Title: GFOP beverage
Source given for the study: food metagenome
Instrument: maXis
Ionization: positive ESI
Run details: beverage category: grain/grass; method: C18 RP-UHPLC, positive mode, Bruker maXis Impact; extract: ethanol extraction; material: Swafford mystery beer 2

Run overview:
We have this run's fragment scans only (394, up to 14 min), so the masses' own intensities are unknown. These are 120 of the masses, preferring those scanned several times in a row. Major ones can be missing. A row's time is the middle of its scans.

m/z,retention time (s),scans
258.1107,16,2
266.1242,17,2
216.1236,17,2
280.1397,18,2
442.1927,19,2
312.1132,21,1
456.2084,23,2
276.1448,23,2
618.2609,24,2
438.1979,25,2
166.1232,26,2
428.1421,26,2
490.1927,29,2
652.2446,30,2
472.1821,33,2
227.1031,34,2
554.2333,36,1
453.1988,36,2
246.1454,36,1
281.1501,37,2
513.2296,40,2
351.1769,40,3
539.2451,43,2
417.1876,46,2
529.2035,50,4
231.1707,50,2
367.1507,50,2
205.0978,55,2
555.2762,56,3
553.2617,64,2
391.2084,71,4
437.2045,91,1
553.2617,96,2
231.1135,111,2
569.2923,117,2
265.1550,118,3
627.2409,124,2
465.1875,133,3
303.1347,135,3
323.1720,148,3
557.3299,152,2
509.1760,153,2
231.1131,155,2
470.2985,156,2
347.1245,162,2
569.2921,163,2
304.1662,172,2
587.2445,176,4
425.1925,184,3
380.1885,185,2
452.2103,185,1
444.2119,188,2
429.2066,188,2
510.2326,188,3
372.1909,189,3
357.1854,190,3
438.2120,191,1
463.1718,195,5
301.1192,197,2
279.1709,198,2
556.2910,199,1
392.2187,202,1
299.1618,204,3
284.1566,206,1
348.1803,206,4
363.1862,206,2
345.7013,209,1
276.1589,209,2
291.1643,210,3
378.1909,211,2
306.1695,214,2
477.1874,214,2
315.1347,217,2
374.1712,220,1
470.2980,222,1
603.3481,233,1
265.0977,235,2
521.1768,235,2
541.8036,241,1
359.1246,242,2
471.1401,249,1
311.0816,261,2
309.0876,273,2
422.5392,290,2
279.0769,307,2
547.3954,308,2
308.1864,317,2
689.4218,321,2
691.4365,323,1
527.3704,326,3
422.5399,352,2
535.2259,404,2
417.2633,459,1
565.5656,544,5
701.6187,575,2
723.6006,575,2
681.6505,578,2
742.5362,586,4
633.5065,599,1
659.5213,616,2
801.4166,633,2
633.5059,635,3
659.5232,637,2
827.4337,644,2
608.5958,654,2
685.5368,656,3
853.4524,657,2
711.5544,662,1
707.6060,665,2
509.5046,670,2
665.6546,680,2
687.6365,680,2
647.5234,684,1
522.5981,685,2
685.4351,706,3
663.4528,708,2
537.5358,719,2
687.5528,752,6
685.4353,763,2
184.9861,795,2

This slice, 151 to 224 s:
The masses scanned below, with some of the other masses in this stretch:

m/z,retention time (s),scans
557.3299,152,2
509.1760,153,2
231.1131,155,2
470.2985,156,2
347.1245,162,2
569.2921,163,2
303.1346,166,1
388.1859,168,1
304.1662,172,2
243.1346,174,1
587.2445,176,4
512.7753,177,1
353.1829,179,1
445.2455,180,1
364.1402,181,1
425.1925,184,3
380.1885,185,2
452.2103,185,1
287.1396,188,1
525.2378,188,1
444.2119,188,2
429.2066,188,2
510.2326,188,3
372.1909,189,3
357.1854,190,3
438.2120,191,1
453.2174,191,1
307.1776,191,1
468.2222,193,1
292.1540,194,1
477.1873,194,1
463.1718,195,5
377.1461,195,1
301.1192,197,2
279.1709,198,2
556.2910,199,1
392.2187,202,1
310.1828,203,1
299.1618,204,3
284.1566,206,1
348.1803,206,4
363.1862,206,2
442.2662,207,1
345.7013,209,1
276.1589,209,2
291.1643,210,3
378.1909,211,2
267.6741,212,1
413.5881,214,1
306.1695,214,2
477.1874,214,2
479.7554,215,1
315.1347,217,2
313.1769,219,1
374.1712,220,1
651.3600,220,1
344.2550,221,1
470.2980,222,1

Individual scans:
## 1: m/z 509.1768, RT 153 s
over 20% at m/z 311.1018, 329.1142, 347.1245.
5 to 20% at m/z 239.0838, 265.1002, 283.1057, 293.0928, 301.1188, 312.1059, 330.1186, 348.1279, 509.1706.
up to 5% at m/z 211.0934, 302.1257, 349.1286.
Mass differences fit C6H10O5 to 347.1245, C6H12O6 to 329.1142. Formula: undetermined. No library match.

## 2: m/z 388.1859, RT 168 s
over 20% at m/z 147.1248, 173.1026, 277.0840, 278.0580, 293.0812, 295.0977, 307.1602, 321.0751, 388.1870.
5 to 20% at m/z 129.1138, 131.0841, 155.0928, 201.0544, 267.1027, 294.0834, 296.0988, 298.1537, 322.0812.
Small ions: 155.0928 C6H11N4O+, 147.1248 C5H15N4O+, 129.1138 C5H13N4+. Formula: undetermined. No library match.

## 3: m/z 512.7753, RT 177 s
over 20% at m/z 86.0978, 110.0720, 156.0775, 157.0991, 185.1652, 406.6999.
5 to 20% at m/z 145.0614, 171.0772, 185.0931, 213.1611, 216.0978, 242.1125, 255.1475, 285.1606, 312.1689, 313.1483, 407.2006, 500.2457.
Small ions: 171.0772 C7H11N2O3+, 145.0614 C5H9N2O3+. Formula: undetermined. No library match.

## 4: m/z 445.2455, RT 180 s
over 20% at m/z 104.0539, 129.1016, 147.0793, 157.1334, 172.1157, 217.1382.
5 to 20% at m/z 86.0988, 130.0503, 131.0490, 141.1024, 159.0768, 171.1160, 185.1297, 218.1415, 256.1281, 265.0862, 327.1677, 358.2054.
Small ions: 159.0768 C6H11N2O3+, 130.0503 C5H8NO3+. Formula: undetermined. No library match.

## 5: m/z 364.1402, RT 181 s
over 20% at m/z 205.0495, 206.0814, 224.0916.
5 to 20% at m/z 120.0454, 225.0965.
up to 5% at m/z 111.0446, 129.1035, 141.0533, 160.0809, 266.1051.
Best ion formula, uncertain: C18H22NO7+.
Annotated peaks:
224.0916 C11H14NO4+ loss of C7H8O3
206.0814 C11H12NO3+ loss of C7H10O4
205.0495 C11H9O4+ loss of C7H13NO3
120.0454 C7H6NO+

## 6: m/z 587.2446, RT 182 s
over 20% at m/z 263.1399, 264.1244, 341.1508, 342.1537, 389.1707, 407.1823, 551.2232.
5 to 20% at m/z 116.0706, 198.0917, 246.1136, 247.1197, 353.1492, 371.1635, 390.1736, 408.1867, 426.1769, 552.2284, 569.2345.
Best ion formula, uncertain: C26H39N2O13+.
Annotated peaks:
569.2345 C26H37N2O12+ loss of H2O
551.2232 C26H35N2O11+ loss of 2 H2O
426.1769 C20H28NO9+ loss of C6H11NO4
407.1823 C20H27N2O7+ loss of C6H12O6
389.1707 C20H25N2O6+ loss of C6H14O7
264.1244 C14H18NO4+
263.1399 C14H19N2O3+
247.1197 C11H19O6+
246.1136 C14H16NO3+
198.0917 C13H12NO+
116.0706 C5H10NO2+

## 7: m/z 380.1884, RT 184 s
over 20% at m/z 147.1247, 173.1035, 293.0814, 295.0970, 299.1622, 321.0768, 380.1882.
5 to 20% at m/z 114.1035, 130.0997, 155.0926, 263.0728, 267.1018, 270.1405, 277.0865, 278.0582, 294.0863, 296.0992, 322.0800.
Small ions: 173.1035 C6H13N4O2+, 155.0926 C6H11N4O+, 147.1247 C5H15N4O+. Formula: undetermined. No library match.

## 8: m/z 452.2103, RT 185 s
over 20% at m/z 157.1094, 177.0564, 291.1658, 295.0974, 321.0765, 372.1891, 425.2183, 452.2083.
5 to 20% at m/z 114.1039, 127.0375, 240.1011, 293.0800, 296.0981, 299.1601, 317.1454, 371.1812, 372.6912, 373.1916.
Formula: undetermined. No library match.

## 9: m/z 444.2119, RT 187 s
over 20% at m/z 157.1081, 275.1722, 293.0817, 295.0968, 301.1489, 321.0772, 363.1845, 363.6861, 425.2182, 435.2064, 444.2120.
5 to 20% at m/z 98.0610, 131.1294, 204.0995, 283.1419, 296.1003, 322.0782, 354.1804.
Small ions: 157.1081 C6H13N4O+, 131.1294 C5H15N4+, 98.0610 C5H8NO+. Formula: undetermined. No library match.

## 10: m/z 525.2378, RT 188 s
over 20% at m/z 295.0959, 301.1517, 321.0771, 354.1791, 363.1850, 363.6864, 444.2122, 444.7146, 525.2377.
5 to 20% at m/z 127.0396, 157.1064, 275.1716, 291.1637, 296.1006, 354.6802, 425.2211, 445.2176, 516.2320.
Mass differences fit C6H10O5 to 363.1850. Small ions: 127.0396 C6H7O3+. Formula: undetermined. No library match.

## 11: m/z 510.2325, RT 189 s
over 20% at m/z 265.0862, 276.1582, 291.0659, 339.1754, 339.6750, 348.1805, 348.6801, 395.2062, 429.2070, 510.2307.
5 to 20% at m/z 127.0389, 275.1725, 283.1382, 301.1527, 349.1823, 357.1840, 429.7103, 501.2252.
Mass differences fit C6H10O5 to 348.1805. Formula: undetermined. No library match.

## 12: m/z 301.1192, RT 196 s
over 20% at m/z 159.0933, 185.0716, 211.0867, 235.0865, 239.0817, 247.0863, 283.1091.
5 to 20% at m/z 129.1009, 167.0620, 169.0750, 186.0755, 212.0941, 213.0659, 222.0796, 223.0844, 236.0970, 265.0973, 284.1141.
[M+H]+ of C16H16N2O4; best candidate, uncertain: 3,4,5-trihydroxy-1-(9H-pyrido[3,4-b]indol-1-yl)pentan-1-one, O=C(CC(O)C(O)CO)c1nccc2c1[nH]c1ccccc12. Class: Harmala alkaloids.
Ranked candidates for C16H16N2O4 [M+H]+:
3,4,5-trihydroxy-1-(9H-pyrido[3,4-b]indol-1-yl)pentan-1-one, O=C(CC(O)C(O)CO)c1nccc2c1[nH]c1ccccc12 0.52
other 0.48
Annotated peaks:
283.1091 C16H15N2O3+ loss of H2O
265.0973 C16H13N2O2+ loss of 2 H2O
247.0863 C16H11N2O+ loss of 3 H2O
239.0817 C14H11N2O2+ loss of C2H6O2
235.0865 C15H11N2O+
222.0796 C14H10N2O+•
213.0659 C12H9N2O2+ loss of C4H8O2
212.0941 C13H12N2O+•
211.0867 C13H11N2O+ loss of C3H6O3
185.0716 C11H9N2O+ loss of C5H8O3

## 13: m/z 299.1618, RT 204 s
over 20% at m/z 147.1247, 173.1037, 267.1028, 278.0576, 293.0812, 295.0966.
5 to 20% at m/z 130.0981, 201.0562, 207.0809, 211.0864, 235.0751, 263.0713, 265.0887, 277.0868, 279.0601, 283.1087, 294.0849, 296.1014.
Small ions: 147.1247 C5H15N4O+. Formula: undetermined. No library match.

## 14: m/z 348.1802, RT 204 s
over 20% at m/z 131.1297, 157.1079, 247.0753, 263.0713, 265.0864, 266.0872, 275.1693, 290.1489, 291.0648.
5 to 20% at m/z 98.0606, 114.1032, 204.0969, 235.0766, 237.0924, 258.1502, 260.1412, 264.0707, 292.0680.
Small ions: 131.1297 C5H15N4+, 98.0606 C5H8NO+. Formula: undetermined. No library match.

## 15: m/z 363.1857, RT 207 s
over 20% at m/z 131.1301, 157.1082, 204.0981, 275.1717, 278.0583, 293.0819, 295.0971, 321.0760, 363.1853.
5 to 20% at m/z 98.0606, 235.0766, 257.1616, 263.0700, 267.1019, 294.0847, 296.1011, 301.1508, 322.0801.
Small ions: 157.1082 C6H13N4O+, 131.1301 C5H15N4+, 98.0606 C5H8NO+. Formula: undetermined. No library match.

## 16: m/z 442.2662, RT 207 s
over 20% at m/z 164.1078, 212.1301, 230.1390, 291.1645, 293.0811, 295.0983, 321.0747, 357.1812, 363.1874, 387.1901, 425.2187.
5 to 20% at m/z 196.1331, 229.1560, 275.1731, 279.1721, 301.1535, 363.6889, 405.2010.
Best ion formula, uncertain: C20H36N5O6+. A better scan would help confirm this.

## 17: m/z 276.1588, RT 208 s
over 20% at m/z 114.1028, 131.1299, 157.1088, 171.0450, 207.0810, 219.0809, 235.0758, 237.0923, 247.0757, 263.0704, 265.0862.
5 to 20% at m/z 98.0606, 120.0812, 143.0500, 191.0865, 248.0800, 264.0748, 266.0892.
Small ions: 157.1088 C6H13N4O+, 131.1299 C5H15N4+, 120.0812 C8H10N+, 114.1028 C5H12N3+, 98.0606 C5H8NO+. Formula: undetermined. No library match.

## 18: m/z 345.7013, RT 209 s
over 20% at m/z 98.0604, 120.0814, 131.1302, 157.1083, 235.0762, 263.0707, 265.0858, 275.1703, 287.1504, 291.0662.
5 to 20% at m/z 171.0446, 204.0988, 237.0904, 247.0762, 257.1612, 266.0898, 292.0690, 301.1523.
Small ions: 131.1302 C5H15N4+, 120.0814 C8H10N+, 98.0604 C5H8NO+. Formula: undetermined. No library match.

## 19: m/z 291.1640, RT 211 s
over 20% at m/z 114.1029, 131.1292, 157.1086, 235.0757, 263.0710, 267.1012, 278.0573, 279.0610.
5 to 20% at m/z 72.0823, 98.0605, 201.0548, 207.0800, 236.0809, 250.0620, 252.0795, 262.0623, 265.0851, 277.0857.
Small ions: 131.1292 C5H15N4+, 114.1029 C5H12N3+. Formula: undetermined. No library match.

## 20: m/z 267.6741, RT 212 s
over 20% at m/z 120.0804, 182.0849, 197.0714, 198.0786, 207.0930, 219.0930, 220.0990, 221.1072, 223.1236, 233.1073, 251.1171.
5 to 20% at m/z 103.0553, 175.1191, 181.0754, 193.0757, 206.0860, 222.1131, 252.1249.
Formula: undetermined. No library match.

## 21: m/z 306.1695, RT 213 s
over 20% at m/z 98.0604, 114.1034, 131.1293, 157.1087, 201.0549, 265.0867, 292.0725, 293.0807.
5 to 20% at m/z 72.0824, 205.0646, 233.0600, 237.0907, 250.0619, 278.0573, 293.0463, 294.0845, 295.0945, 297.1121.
Small ions: 157.1087 C6H13N4O+, 131.1293 C5H15N4+, 98.0604 C5H8NO+. Formula: undetermined. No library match.

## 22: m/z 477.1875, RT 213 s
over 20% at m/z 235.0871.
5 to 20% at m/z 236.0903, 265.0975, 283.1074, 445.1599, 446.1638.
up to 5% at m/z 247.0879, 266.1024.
Likely formula C23H28N2O9 ([M+H]+, ion C23H29N2O9+).
Annotated peaks:
445.1599 C22H25N2O8+ loss of CH4O
283.1074 C16H15N2O3+ loss of C7H14O6
265.0975 C16H13N2O2+
247.0879 C16H11N2O+
235.0871 C15H11N2O+

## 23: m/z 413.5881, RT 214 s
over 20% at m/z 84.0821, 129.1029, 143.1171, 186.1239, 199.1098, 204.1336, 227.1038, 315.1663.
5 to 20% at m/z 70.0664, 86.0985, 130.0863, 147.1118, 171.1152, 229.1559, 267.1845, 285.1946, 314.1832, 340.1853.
Small ions: 129.1029 C6H13N2O+. Formula: undetermined. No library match.

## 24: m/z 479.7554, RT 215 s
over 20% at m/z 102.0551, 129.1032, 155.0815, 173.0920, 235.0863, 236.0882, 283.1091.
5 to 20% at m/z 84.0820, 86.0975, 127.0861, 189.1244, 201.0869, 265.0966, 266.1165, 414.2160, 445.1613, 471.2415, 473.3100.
Small ions: 173.0920 C7H13N2O3+, 129.1032 C6H13N2O+, 102.0551 C4H8NO2+, 86.0975 C5H12N+. Formula: undetermined. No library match.

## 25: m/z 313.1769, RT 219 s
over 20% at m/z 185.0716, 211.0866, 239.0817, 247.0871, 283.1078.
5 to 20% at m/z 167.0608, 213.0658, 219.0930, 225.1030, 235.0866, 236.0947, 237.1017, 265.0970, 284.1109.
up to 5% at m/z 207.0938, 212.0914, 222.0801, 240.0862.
Probably not a sample metabolite as such: calcium adduct ion, CaC9H29N4O5+.

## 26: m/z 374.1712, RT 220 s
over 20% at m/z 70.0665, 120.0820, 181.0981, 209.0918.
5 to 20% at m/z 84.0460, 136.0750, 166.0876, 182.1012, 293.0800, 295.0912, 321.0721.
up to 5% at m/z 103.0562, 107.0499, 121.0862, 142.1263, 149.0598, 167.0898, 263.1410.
Likely formula C19H23N3O5 ([M+H]+, ion C19H24N3O5+).
Ranked candidates for C19H23N3O5 [M+H]+:
O=C1CCC(C(=O)N2CCCC2C(=O)NC(Cc2ccccc2)C(=O)O)N1 (in silico) 0.12
O=C1CCC(C(=O)NC(Cc2ccccc2)C(=O)N2CCCC2C(=O)O)N1 0.05
other 0.83
Annotated peaks:
263.1410 C14H19N2O3+ loss of C5H5NO2
209.0918 C10H13N2O3+ loss of C9H11NO2
181.0981 C9H13N2O2+ loss of C10H11NO3
166.0876 C9H12NO2+
120.0820 C8H10N+
107.0499 C7H7O+

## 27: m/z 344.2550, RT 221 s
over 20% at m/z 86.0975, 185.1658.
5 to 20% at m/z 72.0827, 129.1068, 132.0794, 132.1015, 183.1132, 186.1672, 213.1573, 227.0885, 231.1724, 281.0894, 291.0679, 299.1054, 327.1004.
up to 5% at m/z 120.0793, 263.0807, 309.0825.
Composition C17H34N3O4+; not identified further. A better scan would help confirm this.
Ranked candidates for C17H33N3O4 [M+H]+:
Leu-Val-Ile, CCC(C)C(NC(=O)C(NC(=O)C(N)CC(C)C)C(C)C)C(=O)O 0.04
Leu-Val-Leu, CC(C)CC(N)C(=O)NC(C(=O)NC(CC(C)C)C(=O)O)C(C)C 0.03
Ile-Val-Leu, CCC(C)C(N)C(=O)NC(C(=O)NC(CC(C)C)C(=O)O)C(C)C 0.03
other 0.90
Annotated peaks:
185.1658 C10H21N2O+ loss of C7H13NO3
183.1132 C9H15N2O2+ loss of C8H19NO2
132.1015 C6H14NO2+
86.0975 C5H12N+

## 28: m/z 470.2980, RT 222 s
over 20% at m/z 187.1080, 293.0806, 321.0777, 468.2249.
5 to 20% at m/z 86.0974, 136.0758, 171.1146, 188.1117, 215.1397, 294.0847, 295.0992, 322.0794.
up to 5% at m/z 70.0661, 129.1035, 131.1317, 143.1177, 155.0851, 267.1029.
Best ion formula, uncertain: C22H40N5O6+. Some main peaks are unassigned, so the spectrum may be mixed.

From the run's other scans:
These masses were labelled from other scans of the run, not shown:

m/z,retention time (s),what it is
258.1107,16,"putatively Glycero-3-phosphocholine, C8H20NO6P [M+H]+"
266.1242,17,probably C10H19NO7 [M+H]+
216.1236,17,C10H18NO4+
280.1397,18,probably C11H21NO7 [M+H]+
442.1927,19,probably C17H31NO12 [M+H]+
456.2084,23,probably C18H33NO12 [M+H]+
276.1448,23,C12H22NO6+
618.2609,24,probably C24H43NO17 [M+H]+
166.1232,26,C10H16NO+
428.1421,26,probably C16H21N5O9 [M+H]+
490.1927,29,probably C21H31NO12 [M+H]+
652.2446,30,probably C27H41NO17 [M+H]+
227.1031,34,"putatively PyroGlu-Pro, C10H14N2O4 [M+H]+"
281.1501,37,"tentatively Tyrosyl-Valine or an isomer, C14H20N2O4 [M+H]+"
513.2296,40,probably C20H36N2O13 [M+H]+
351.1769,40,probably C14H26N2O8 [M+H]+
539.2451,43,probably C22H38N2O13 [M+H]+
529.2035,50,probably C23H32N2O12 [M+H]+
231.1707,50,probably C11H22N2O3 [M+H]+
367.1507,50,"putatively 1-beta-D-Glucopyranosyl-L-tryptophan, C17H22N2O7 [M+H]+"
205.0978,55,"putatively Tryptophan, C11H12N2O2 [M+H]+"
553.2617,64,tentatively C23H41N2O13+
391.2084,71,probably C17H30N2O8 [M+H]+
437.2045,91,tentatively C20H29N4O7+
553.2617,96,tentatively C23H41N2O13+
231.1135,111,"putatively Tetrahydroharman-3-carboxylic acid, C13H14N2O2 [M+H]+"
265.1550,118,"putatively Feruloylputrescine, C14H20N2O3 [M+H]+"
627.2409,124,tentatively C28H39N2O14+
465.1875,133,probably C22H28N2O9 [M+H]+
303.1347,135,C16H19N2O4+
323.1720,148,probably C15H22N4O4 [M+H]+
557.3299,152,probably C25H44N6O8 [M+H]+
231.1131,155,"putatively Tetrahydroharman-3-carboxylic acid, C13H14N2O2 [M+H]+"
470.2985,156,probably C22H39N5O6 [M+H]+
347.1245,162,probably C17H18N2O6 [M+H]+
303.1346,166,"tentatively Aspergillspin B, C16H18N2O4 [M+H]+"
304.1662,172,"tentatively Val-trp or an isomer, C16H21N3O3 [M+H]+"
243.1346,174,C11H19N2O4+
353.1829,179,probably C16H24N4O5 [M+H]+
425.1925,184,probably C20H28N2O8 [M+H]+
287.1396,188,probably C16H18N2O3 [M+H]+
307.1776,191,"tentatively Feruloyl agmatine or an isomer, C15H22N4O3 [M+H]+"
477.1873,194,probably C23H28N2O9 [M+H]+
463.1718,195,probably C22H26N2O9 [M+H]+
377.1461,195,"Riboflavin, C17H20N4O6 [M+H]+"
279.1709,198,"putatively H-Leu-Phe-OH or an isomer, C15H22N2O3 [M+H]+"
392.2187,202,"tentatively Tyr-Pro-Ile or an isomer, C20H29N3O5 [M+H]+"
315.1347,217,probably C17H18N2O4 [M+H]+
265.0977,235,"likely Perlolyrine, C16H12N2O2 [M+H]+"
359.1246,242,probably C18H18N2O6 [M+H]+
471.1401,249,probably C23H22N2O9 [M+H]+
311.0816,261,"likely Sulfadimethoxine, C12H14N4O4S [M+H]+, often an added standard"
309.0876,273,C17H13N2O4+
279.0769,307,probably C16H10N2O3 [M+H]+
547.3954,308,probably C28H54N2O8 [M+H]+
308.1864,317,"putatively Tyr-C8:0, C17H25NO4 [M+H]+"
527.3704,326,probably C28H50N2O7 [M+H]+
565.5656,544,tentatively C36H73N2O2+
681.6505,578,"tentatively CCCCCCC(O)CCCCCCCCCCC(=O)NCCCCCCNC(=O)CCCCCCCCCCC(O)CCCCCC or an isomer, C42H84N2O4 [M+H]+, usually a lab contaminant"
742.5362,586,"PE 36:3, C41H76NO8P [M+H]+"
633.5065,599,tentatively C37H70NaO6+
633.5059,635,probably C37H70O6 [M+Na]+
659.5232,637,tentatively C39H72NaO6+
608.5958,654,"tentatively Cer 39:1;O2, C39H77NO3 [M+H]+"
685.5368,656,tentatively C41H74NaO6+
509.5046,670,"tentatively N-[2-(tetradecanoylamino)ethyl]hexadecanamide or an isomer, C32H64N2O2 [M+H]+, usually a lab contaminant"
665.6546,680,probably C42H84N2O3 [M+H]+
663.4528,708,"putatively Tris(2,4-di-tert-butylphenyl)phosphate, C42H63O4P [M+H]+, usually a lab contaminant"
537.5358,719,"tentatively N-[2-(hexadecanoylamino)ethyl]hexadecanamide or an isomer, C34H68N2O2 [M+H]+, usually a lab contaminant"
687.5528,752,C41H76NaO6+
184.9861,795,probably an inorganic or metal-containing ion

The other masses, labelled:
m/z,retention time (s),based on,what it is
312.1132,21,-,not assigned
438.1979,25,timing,probably [M+H-H2O]+ of the molecule that gives 456.2084 (C18H33NO12)
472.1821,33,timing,probably [M+H-H2O]+ of the molecule that gives 490.1927 (C21H31NO12)
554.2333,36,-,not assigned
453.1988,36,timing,probably [2M+H]+ of the molecule that gives 227.1031 (putatively PyroGlu-Pro)
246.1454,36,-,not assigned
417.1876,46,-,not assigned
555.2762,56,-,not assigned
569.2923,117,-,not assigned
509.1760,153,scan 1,not assigned
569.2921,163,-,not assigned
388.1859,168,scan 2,not assigned
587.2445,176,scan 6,tentatively C26H39N2O13+
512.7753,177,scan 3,not assigned
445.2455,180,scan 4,not assigned
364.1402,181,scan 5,tentatively C18H22NO7+
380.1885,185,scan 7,not assigned
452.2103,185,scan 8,not assigned
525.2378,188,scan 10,not assigned
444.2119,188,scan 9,not assigned
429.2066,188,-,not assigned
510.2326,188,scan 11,not assigned
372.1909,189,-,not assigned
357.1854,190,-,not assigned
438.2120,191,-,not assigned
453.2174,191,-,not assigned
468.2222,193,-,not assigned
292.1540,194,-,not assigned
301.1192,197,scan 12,"tentatively 3,4,5-trihydroxy-1-(9H-pyrido[3,4-b]indol-1-yl)pentan-1-one, C16H16N2O4 [M+H]+"
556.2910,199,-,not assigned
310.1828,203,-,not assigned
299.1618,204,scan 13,not assigned
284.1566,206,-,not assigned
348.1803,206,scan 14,not assigned
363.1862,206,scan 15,not assigned
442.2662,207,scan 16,tentatively C20H36N5O6+
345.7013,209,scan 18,not assigned
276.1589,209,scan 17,not assigned
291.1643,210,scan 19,not assigned
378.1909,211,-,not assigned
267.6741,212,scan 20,not assigned
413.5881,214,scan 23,not assigned
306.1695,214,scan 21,not assigned
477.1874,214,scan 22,probably C23H28N2O9 [M+H]+
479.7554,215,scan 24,not assigned
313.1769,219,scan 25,probably a calcium adduct ion
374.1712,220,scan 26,probably C19H23N3O5 [M+H]+
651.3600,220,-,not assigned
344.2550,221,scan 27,probably C17H34N3O4+
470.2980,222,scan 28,tentatively C22H40N5O6+ (the spectrum may be mixed)
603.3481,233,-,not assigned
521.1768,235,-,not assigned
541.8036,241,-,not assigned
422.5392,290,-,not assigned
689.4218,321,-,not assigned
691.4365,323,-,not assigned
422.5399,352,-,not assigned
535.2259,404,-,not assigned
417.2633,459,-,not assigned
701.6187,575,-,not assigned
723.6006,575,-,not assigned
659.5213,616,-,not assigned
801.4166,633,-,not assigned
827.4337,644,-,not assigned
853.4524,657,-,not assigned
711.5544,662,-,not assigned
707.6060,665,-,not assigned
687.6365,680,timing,probably [M+Na]+ of the molecule that gives 665.6546 (C42H84N2O3)
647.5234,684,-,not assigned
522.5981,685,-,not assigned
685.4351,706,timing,"probably [M+Na]+ of the molecule that gives 663.4528 (putatively Tris(2,4-di-tert-butylphenyl)phosphate), usually a lab contaminant"
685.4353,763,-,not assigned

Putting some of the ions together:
- At 23 s, 2 masses probably come from one molecule, C18H33NO12: 456.2084 [M+H]+ and 438.1979 [M+H-H2O]+.
- At 29 s, 2 masses probably come from one molecule, C21H31NO12: 490.1927 [M+H]+ and 472.1821 [M+H-H2O]+.
- At 34 s, 2 masses probably come from one molecule, putatively PyroGlu-Pro (C10H14N2O4): 227.1031 [M+H]+ and 453.1988 [2M+H]+.
- At 680 s, 2 masses probably come from one molecule, C42H84N2O3: 665.6546 [M+H]+ and 687.6365 [M+Na]+.
- At 708 s, 2 masses probably come from one molecule, putatively Tris(2,4-di-tert-butylphenyl)phosphate (C42H63O4P), usually a lab contaminant: 663.4528 [M+H]+ and 685.4351 [M+Na]+.